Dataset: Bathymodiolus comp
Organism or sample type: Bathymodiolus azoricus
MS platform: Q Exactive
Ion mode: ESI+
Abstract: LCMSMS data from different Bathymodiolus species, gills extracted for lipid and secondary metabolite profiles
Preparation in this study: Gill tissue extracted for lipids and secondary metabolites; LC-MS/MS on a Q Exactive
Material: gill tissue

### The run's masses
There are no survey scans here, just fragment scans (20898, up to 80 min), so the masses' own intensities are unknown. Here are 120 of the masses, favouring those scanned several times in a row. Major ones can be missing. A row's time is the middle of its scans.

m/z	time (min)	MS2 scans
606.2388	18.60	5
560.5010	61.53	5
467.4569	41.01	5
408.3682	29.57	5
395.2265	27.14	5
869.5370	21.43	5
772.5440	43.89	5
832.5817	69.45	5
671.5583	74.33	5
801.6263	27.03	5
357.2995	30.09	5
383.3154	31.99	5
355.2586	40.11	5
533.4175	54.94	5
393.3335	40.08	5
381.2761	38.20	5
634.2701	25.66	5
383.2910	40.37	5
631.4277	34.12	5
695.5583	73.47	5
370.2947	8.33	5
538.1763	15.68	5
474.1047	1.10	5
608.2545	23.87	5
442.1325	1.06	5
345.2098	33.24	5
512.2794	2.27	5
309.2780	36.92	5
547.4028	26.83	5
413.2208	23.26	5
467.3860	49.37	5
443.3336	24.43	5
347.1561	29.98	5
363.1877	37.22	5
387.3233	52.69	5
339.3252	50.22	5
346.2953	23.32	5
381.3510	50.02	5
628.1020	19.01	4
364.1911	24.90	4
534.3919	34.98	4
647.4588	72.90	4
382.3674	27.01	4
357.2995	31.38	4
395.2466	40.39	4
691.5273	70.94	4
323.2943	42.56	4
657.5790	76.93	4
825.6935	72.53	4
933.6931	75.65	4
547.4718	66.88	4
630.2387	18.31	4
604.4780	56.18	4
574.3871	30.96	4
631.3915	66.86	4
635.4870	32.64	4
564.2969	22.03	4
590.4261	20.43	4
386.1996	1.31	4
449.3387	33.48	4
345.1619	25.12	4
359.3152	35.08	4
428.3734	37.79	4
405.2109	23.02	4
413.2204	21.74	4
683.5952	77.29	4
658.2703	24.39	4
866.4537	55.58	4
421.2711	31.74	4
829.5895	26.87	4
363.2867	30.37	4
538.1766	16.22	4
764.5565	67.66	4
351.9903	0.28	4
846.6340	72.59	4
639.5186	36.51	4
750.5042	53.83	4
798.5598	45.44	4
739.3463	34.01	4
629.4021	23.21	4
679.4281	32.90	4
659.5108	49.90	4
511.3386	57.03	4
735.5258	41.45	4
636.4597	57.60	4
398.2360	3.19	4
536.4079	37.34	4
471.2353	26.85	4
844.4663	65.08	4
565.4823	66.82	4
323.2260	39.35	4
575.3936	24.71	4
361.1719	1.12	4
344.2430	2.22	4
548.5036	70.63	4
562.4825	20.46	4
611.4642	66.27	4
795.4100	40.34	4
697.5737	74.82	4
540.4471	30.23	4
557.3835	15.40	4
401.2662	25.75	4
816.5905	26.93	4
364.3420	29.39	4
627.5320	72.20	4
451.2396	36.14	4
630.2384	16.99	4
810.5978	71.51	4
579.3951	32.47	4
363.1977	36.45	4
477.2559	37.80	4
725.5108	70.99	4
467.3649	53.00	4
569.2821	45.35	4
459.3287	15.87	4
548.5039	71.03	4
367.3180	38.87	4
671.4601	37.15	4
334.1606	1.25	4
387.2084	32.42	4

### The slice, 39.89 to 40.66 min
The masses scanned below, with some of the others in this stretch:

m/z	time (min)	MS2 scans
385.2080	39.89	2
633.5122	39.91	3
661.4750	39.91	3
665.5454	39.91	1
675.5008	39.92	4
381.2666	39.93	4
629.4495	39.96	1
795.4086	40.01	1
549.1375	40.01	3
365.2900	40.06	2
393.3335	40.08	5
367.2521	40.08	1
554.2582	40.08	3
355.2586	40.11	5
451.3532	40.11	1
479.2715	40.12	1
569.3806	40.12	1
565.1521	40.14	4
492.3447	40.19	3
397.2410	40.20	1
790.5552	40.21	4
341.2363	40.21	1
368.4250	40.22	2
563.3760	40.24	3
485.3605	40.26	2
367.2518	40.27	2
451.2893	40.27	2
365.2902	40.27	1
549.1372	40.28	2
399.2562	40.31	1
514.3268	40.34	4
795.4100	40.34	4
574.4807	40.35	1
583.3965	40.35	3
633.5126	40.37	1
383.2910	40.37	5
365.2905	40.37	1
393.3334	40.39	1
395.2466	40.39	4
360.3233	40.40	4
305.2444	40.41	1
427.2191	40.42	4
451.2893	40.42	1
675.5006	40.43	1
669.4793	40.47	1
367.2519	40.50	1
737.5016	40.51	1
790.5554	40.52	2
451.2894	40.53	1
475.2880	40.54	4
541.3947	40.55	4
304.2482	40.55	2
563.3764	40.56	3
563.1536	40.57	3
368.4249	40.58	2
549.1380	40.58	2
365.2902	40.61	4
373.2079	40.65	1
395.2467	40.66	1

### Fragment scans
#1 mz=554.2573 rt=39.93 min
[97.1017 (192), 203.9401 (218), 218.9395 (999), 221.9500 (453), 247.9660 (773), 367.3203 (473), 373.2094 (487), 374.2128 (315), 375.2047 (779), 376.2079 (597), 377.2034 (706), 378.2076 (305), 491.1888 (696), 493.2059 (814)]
Low-mass fragments fit 97.1017 C7H13+. No formula scored well. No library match.

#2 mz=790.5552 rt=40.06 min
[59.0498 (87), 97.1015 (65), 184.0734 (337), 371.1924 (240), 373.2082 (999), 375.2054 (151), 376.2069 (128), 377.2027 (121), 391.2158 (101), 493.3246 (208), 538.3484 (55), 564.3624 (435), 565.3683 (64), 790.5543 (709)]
Low-mass fragments fit 97.1015 C7H13+, 59.0498 C3H7O+. No formula scored well. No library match.

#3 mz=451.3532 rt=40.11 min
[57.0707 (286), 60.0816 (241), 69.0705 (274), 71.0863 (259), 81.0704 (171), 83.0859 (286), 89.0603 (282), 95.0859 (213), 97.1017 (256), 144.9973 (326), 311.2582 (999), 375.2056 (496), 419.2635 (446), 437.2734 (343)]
Low-mass fragments fit 97.1017 C7H13+, 95.0859 C7H11+, 89.0603 C4H9O2+, 83.0859 C6H11+, 81.0704 C6H9+, 71.0863 C5H11+, 69.0705 C5H9+, 60.0816 C3H10N+, 57.0707 C4H9+. Commonly read as 89.0603 (polyethylene glycol unit), though other structures fit. No formula scored well. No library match.

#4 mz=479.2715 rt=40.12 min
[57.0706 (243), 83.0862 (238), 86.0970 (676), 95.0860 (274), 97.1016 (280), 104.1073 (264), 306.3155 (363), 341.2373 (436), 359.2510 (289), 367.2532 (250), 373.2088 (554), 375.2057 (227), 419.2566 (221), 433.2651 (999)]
Low-mass fragments fit 104.1073 C5H14NO+, 97.1016 C7H13+, 95.0860 C7H11+, 86.0970 C5H12N+, 83.0862 C6H11+, 57.0706 C4H9+. Commonly read as 104.1073 (choline), though other structures fit. No formula scored well. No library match.

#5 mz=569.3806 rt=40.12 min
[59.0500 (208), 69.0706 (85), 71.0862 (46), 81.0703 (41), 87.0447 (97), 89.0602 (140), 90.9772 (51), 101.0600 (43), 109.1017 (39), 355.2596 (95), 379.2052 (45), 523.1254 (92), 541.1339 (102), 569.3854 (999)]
[M+Na]+ of C33H54O6; a weak lead is Tris(2-ethylhexyl)trimellitate, CCCCC(CC)COC(=O)c1ccc(C(=O)OCC(CC)CCCC)c(C(=O)OCC(CC)CCCC)c1 or something close to it. This spectrum alone may not be enough to confirm it. (p = 0.54).
Candidates for C33H54O6 [M+Na]+, with the chance of each: Tris(2-ethylhexyl)trimellitate, CCCCC(CC)COC(=O)c1ccc(C(=O)OCC(CC)CCCC)c(C(=O)OCC(CC)CCCC)c1, p=0.14 | trioctyl benzene-1,2,4-tricarboxylate, CCCCCCCCOC(=O)c1ccc(C(=O)OCCCCCCCC)c(C(=O)OCCCCCCCC)c1, p=0.11 | tris(6-methylheptyl) benzene-1,3,5-tricarboxylate, CC(C)CCCCCOC(=O)c1cc(C(=O)OCCCCCC(C)C)cc(C(=O)OCCCCCC(C)C)c1, p=0.04 | tris(2-ethylhexyl) benzene-1,3,5-tricarboxylate, CCCCC(CC)COC(=O)c1cc(C(=O)OCC(CC)CCCC)cc(C(=O)OCC(CC)CCCC)c1, p=0.03 | not listed, p=0.68
Peak formulas, by exact mass: m/z 59.0500 C3H7O+ | m/z 69.0706 C5H9+ | m/z 71.0862 C5H11+ | m/z 81.0703 C6H9+ | m/z 87.0447 C4H7O2+ | m/z 101.0600 C5H9O2+ | m/z 109.1017 C8H13+ | m/z 569.3854 C33H54NaO6+ precursor

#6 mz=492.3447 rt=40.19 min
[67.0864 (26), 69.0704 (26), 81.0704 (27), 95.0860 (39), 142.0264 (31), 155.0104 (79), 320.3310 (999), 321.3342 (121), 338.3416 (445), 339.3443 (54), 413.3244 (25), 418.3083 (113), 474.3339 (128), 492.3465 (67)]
Probably LPE O-20:2, C25H50NO6P, as [M+H]+. (p = 0.87).
Peak formulas, by exact mass: m/z 155.0104 C3H8O5P+ | m/z 320.3310 C22H42N+ | m/z 338.3416 C22H44NO+ | m/z 418.3083 C22H45NO4P+ | m/z 474.3339 C25H49NO5P+ | m/z 492.3465 C25H51NO6P+ precursor

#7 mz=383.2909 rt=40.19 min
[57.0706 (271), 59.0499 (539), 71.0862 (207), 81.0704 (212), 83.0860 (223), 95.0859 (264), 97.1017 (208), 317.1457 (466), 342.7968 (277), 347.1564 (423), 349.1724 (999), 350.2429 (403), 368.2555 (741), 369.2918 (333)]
Low-mass fragments fit 97.1017 C7H13+, 95.0859 C7H11+, 83.0860 C6H11+, 81.0704 C6H9+, 71.0862 C5H11+, 59.0499 C3H7O+, 57.0706 C4H9+. No formula scored well. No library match.

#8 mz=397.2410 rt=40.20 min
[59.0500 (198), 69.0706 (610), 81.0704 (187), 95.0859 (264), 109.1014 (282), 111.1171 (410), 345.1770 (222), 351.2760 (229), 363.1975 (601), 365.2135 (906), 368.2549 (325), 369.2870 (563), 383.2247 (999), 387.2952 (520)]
Low-mass fragments fit 111.1171 C8H15+, 109.1014 C8H13+, 95.0859 C7H11+, 81.0704 C6H9+, 69.0706 C5H9+, 59.0500 C3H7O+. No formula scored well. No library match.

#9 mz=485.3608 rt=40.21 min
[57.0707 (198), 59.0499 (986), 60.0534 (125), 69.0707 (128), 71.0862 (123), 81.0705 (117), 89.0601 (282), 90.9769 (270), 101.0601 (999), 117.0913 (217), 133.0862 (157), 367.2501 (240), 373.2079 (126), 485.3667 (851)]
Tentative composition C24H51O9+. What was isolated is the M+2 isotope of that ion. (p = 0.59)

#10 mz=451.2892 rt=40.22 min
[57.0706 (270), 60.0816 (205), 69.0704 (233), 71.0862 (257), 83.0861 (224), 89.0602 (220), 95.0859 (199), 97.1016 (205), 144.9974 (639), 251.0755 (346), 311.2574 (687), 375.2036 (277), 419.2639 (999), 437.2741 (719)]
Neutral losses: CH4O to 419.2639. Low-mass fragments fit 97.1016 C7H13+, 95.0859 C7H11+, 89.0602 C4H9O2+, 83.0861 C6H11+, 71.0862 C5H11+, 69.0704 C5H9+, 60.0816 C3H10N+, 57.0706 C4H9+. Commonly read as 89.0602 (polyethylene glycol unit), though other structures fit. No formula scored well. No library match.

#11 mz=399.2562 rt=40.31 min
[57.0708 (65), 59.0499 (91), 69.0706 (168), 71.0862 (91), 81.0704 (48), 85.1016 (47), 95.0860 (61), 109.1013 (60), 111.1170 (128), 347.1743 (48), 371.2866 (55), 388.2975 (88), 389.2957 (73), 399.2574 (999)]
Low-mass fragments fit 111.1170 C8H15+, 109.1013 C8H13+, 95.0860 C7H11+, 85.1016 C6H13+, 81.0704 C6H9+, 71.0862 C5H11+, 69.0706 C5H9+, 59.0499 C3H7O+. Candidate ion formulas, none certain: C22H39O4S+ 0.49. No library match.

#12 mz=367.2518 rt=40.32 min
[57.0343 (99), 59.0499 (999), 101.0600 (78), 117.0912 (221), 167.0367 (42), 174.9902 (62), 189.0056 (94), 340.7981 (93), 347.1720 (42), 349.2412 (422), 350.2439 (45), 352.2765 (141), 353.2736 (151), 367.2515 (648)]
Neutral losses: H2O to 349.2412. Low-mass fragments fit 117.0912 C6H13O2+, 101.0600 C5H9O2+, 59.0499 C3H7O+, 57.0343 C3H5O+. Candidate ion formulas, none certain: C18H39O5S+ 0.10. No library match.

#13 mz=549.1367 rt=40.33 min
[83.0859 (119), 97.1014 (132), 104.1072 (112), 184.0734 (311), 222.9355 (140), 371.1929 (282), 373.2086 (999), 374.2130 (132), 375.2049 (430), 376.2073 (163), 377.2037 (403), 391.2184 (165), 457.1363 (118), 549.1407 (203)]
Low-mass fragments fit 104.1072 C5H14NO+, 97.1014 C7H13+, 83.0859 C6H11+. No formula scored well. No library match.

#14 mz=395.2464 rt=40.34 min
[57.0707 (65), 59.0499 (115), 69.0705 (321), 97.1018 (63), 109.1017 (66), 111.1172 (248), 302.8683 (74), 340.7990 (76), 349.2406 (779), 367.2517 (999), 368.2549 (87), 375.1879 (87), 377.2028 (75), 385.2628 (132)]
Neutral losses: CO to 367.2517. Candidate ion formulas, none certain: C19H39O6S+ 0.67. If right, neutral C19H38O6S, [M+H]+. Assuming C19H39O6S+: fragment formulas: 367.2517 C18H39O5S+, 349.2406 C18H37O4S+, 111.1172 C8H15+, 109.1017 C8H13+, 97.1018 C7H13+, 69.0705 C5H9+, 59.0499 C3H7O+, 57.0707 C4H9+. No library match.

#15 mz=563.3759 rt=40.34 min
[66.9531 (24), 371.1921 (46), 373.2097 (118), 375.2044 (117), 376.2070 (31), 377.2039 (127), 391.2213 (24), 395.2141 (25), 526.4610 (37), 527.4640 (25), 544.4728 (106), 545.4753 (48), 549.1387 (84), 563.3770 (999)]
Composition C27H56NaO10+; not identified further. Another ion of the same compound would help confirm this.

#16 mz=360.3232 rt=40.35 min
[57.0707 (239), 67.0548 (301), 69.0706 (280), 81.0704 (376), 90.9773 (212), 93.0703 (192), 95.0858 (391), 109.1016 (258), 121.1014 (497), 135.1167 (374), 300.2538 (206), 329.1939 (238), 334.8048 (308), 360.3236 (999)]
A weak lead: FA 22:1 amide, C22H43NO, [M+Na]+. Another ion of the same compound would help confirm this. (p = 0.91).
Peak formulas, by exact mass: m/z 57.0707 C4H9+ | m/z 67.0548 C5H7+ | m/z 69.0706 C5H9+ | m/z 81.0704 C6H9+ | m/z 93.0703 C7H9+ | m/z 95.0858 C7H11+ | m/z 109.1016 C8H13+ | m/z 121.1014 C9H13+ | m/z 135.1167 C10H15+ | m/z 360.3236 C22H43NNaO+ precursor

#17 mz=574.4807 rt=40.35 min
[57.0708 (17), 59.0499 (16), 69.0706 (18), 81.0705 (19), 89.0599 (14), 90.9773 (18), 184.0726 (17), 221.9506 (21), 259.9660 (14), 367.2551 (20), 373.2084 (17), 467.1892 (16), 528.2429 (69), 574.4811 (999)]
Composition C34H65NNaO4+; not identified further. Another ion of the same compound would help confirm this.

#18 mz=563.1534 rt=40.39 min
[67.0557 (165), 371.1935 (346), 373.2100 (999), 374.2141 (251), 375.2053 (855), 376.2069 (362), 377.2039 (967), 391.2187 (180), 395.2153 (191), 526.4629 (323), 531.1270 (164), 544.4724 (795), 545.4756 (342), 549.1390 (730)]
No formula scored well. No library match.

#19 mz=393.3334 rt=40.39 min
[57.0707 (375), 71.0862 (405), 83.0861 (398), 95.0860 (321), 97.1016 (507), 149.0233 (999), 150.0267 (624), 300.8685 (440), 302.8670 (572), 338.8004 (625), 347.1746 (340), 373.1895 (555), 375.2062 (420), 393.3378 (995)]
Low-mass fragments fit 97.1016 C7H13+, 95.0860 C7H11+, 83.0861 C6H11+, 71.0862 C5H11+, 57.0707 C4H9+. No formula scored well. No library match.

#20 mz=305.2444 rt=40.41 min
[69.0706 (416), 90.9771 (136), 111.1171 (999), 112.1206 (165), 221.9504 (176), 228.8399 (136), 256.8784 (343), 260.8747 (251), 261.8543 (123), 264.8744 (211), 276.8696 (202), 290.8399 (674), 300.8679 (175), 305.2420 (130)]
Low-mass fragments fit 111.1171 C8H15+, 69.0706 C5H9+. No formula scored well. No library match.

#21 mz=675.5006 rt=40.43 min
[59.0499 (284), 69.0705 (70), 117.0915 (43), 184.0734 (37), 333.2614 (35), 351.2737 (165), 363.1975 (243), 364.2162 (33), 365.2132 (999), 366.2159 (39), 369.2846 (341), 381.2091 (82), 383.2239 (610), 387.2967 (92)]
Low-mass fragments fit 69.0705 C5H9+, 59.0499 C3H7O+. No formula scored well. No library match.

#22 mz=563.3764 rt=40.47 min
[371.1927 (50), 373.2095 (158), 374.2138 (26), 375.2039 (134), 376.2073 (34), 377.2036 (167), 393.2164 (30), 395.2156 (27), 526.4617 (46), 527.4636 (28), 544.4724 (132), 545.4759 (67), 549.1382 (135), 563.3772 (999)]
Composition C27H56NaO10+; not identified further. Another ion of the same compound would help confirm this.

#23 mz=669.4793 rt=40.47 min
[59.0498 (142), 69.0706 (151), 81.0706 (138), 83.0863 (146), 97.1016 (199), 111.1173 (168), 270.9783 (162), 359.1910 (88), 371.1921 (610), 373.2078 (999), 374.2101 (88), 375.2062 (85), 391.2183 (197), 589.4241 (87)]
Low-mass fragments fit 111.1173 C8H15+, 97.1016 C7H13+, 83.0863 C6H11+, 81.0706 C6H9+, 69.0706 C5H9+, 59.0498 C3H7O+. No formula scored well. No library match.

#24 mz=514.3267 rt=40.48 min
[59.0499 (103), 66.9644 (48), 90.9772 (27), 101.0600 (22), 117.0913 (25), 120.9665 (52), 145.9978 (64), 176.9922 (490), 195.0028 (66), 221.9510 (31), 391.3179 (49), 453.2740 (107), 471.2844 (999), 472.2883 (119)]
Probably LPE O-20:2, C25H50NO6P, as [M+Na]+. (p = 0.70).
Peak formulas, by exact mass: m/z 59.0499 C3H7O+ | m/z 145.9978 C2H6NNaO3P+ | m/z 176.9922 C3H7NaO5P+ | m/z 195.0028 C3H9NaO6P+ | m/z 391.3179 C23H44NaO3+ | m/z 453.2740 C23H43NaO5P+ | m/z 471.2844 C23H45NaO6P+

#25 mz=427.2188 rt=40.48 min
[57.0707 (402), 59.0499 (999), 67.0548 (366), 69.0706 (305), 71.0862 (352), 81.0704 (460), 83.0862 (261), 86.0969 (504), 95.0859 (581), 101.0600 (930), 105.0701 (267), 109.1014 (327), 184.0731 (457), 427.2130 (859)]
Low-mass fragments fit 109.1014 C8H13+, 105.0701 C8H9+, 101.0600 C5H9O2+, 95.0859 C7H11+, 86.0969 C5H12N+, 83.0862 C6H11+, 81.0704 C6H9+, 71.0862 C5H11+, 69.0706 C5H9+, 67.0548 C5H7+, 59.0499 C3H7O+, 57.0707 C4H9+. Candidate ion formulas, none certain: C19H31N4O7+ 0.19. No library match.

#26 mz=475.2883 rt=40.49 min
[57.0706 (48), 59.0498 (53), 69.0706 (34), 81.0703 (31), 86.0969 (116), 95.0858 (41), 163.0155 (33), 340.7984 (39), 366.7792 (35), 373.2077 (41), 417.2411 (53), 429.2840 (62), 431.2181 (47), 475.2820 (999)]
Neutral losses: CH2O2 to 429.2840. Low-mass fragments fit 95.0858 C7H11+, 86.0969 C5H12N+, 81.0703 C6H9+, 69.0706 C5H9+, 59.0498 C3H7O+, 57.0706 C4H9+. No formula scored well. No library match.

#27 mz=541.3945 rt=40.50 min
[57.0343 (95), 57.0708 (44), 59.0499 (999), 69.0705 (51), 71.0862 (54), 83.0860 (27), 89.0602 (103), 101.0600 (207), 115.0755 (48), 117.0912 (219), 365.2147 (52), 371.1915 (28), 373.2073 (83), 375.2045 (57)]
Tentatively PPG (9), CC(O)COC(C)COC(C)COC(C)COC(C)COC(C)COC(C)COC(C)COC(C)CO (C27H56O10, [M+H]+). (p = 0.61). Class: Organooxygen compounds.
Candidates for C27H56O10 [M+H]+, with the chance of each: PPG (9), CC(O)COC(C)COC(C)COC(C)COC(C)COC(C)COC(C)COC(C)COC(C)CO, p=0.61 | not listed, p=0.39
Peak formulas, by exact mass: m/z 57.0343 C3H5O+ | m/z 57.0708 C4H9+ | m/z 59.0499 C3H7O+ | m/z 69.0705 C5H9+ | m/z 71.0862 C5H11+ | m/z 89.0602 C4H9O2+ | m/z 101.0600 C5H9O2+ | m/z 115.0755 C6H11O2+ | m/z 117.0912 C6H13O2+ | m/z 373.2073 C15H33O10+

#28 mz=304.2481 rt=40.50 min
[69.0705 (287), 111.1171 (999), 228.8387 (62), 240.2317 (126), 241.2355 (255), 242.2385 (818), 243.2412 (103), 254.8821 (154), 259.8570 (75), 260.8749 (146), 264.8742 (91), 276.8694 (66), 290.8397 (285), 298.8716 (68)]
Tentatively 2,2,4-Trimethyl-1,3-pentadienol diisobutyrate, CC(C)C(=O)OCC(C)(C)C(OC(=O)C(C)C)C(C)C (C16H30O4, [M+NH4]+).

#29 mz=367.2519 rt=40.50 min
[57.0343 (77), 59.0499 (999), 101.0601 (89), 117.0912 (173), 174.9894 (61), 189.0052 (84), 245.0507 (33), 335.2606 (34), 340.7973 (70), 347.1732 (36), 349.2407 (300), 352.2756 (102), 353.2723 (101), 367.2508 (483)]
Candidate ion formulas, none certain: C18H39O5S+ 0.63. If right, neutral C18H38O5S, [M+H]+. Assuming C18H39O5S+: fragments: 349.2407 C18H37O4S+, 117.0912 C6H13O2+, 101.0601 C5H9O2+, 59.0499 C3H7O+, 57.0343 C3H5O+. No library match.

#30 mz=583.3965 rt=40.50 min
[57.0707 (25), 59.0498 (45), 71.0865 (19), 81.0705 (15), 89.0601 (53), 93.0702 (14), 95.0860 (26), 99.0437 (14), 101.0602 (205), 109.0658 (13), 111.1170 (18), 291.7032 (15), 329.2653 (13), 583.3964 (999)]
Low-mass fragments fit 111.1170 C8H15+, 109.0658 C7H9O+, 101.0602 C5H9O2+, 95.0860 C7H11+, 93.0702 C7H9+, 89.0601 C4H9O2+, 81.0705 C6H9+, 59.0498 C3H7O+, 57.0707 C4H9+. Commonly read as 89.0601 (polyethylene glycol unit), though other structures fit. No formula scored well. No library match.

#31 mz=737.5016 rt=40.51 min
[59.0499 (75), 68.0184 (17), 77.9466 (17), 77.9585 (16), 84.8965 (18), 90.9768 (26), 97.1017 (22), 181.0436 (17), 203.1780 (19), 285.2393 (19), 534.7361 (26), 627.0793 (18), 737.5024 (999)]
Low-mass fragments fit 97.1017 C7H13+, 59.0499 C3H7O+. No formula scored well. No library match.

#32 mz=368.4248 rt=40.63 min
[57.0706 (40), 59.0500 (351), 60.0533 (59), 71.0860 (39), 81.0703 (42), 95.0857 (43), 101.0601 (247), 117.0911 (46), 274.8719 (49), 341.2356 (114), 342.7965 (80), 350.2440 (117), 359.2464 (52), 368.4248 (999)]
Low-mass fragments fit 117.0911 C6H13O2+, 101.0601 C5H9O2+, 95.0857 C7H11+, 81.0703 C6H9+, 71.0860 C5H11+, 59.0500 C3H7O+, 57.0706 C4H9+. No formula scored well. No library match.

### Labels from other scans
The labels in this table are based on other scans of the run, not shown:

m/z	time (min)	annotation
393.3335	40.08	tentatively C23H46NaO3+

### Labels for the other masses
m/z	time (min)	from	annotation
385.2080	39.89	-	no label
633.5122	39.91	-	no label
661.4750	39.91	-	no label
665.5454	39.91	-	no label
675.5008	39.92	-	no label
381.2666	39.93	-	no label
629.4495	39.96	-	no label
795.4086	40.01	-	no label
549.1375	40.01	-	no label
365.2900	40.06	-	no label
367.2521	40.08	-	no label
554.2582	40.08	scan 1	no label
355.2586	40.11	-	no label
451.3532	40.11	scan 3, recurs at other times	no label (perhaps background, or a peak's tail)
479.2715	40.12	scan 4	no label
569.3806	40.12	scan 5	tentatively Tris(2-ethylhexyl)trimellitate or an isomer, C33H54O6 [M+Na]+, usually a lab contaminant
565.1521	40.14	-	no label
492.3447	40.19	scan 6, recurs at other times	likely LPE O-20:2, C25H50NO6P [M+H]+ (perhaps background, or a peak's tail)
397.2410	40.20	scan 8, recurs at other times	no label (perhaps background, or a peak's tail)
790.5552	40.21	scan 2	no label
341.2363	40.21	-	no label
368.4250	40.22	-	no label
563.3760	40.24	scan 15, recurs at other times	probably C27H56NaO10+ (perhaps background, or a peak's tail)
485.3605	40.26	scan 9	perhaps an isotope peak of C24H51O9+
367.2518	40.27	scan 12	no label
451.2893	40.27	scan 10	no label
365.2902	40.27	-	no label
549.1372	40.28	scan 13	no label
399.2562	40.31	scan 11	no label
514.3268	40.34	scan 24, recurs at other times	likely LPE O-20:2, C25H50NO6P [M+Na]+ (perhaps background, or a peak's tail)
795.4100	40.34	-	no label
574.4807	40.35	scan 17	probably C34H65NNaO4+
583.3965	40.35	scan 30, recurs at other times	no label (perhaps background, or a peak's tail)
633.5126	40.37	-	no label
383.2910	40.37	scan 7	no label
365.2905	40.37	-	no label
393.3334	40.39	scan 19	no label
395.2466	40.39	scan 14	no label
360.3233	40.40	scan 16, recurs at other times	tentatively FA 22:1 amide, C22H43NO [M+Na]+, usually a lab contaminant (perhaps background, or a peak's tail)
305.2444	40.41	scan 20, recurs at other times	no label (perhaps background, or a peak's tail)
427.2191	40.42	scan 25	no label
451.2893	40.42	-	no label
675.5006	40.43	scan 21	no label
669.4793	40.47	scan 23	no label
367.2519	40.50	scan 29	no label
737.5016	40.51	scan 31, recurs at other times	no label (perhaps background, or a peak's tail)
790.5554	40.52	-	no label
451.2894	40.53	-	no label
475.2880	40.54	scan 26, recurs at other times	no label (perhaps background, or a peak's tail)
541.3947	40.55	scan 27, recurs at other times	tentatively PPG (9), C27H56O10 [M+H]+, usually a lab contaminant (perhaps background, or a peak's tail)
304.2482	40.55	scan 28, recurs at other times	tentatively 2,2,4-Trimethyl-1,3-pentadienol diisobutyrate, C16H30O4 [M+NH4]+, usually a lab contaminant (perhaps background, or a peak's tail)
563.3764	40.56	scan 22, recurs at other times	probably C27H56NaO10+ (perhaps background, or a peak's tail)
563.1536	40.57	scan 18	no label
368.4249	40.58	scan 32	no label
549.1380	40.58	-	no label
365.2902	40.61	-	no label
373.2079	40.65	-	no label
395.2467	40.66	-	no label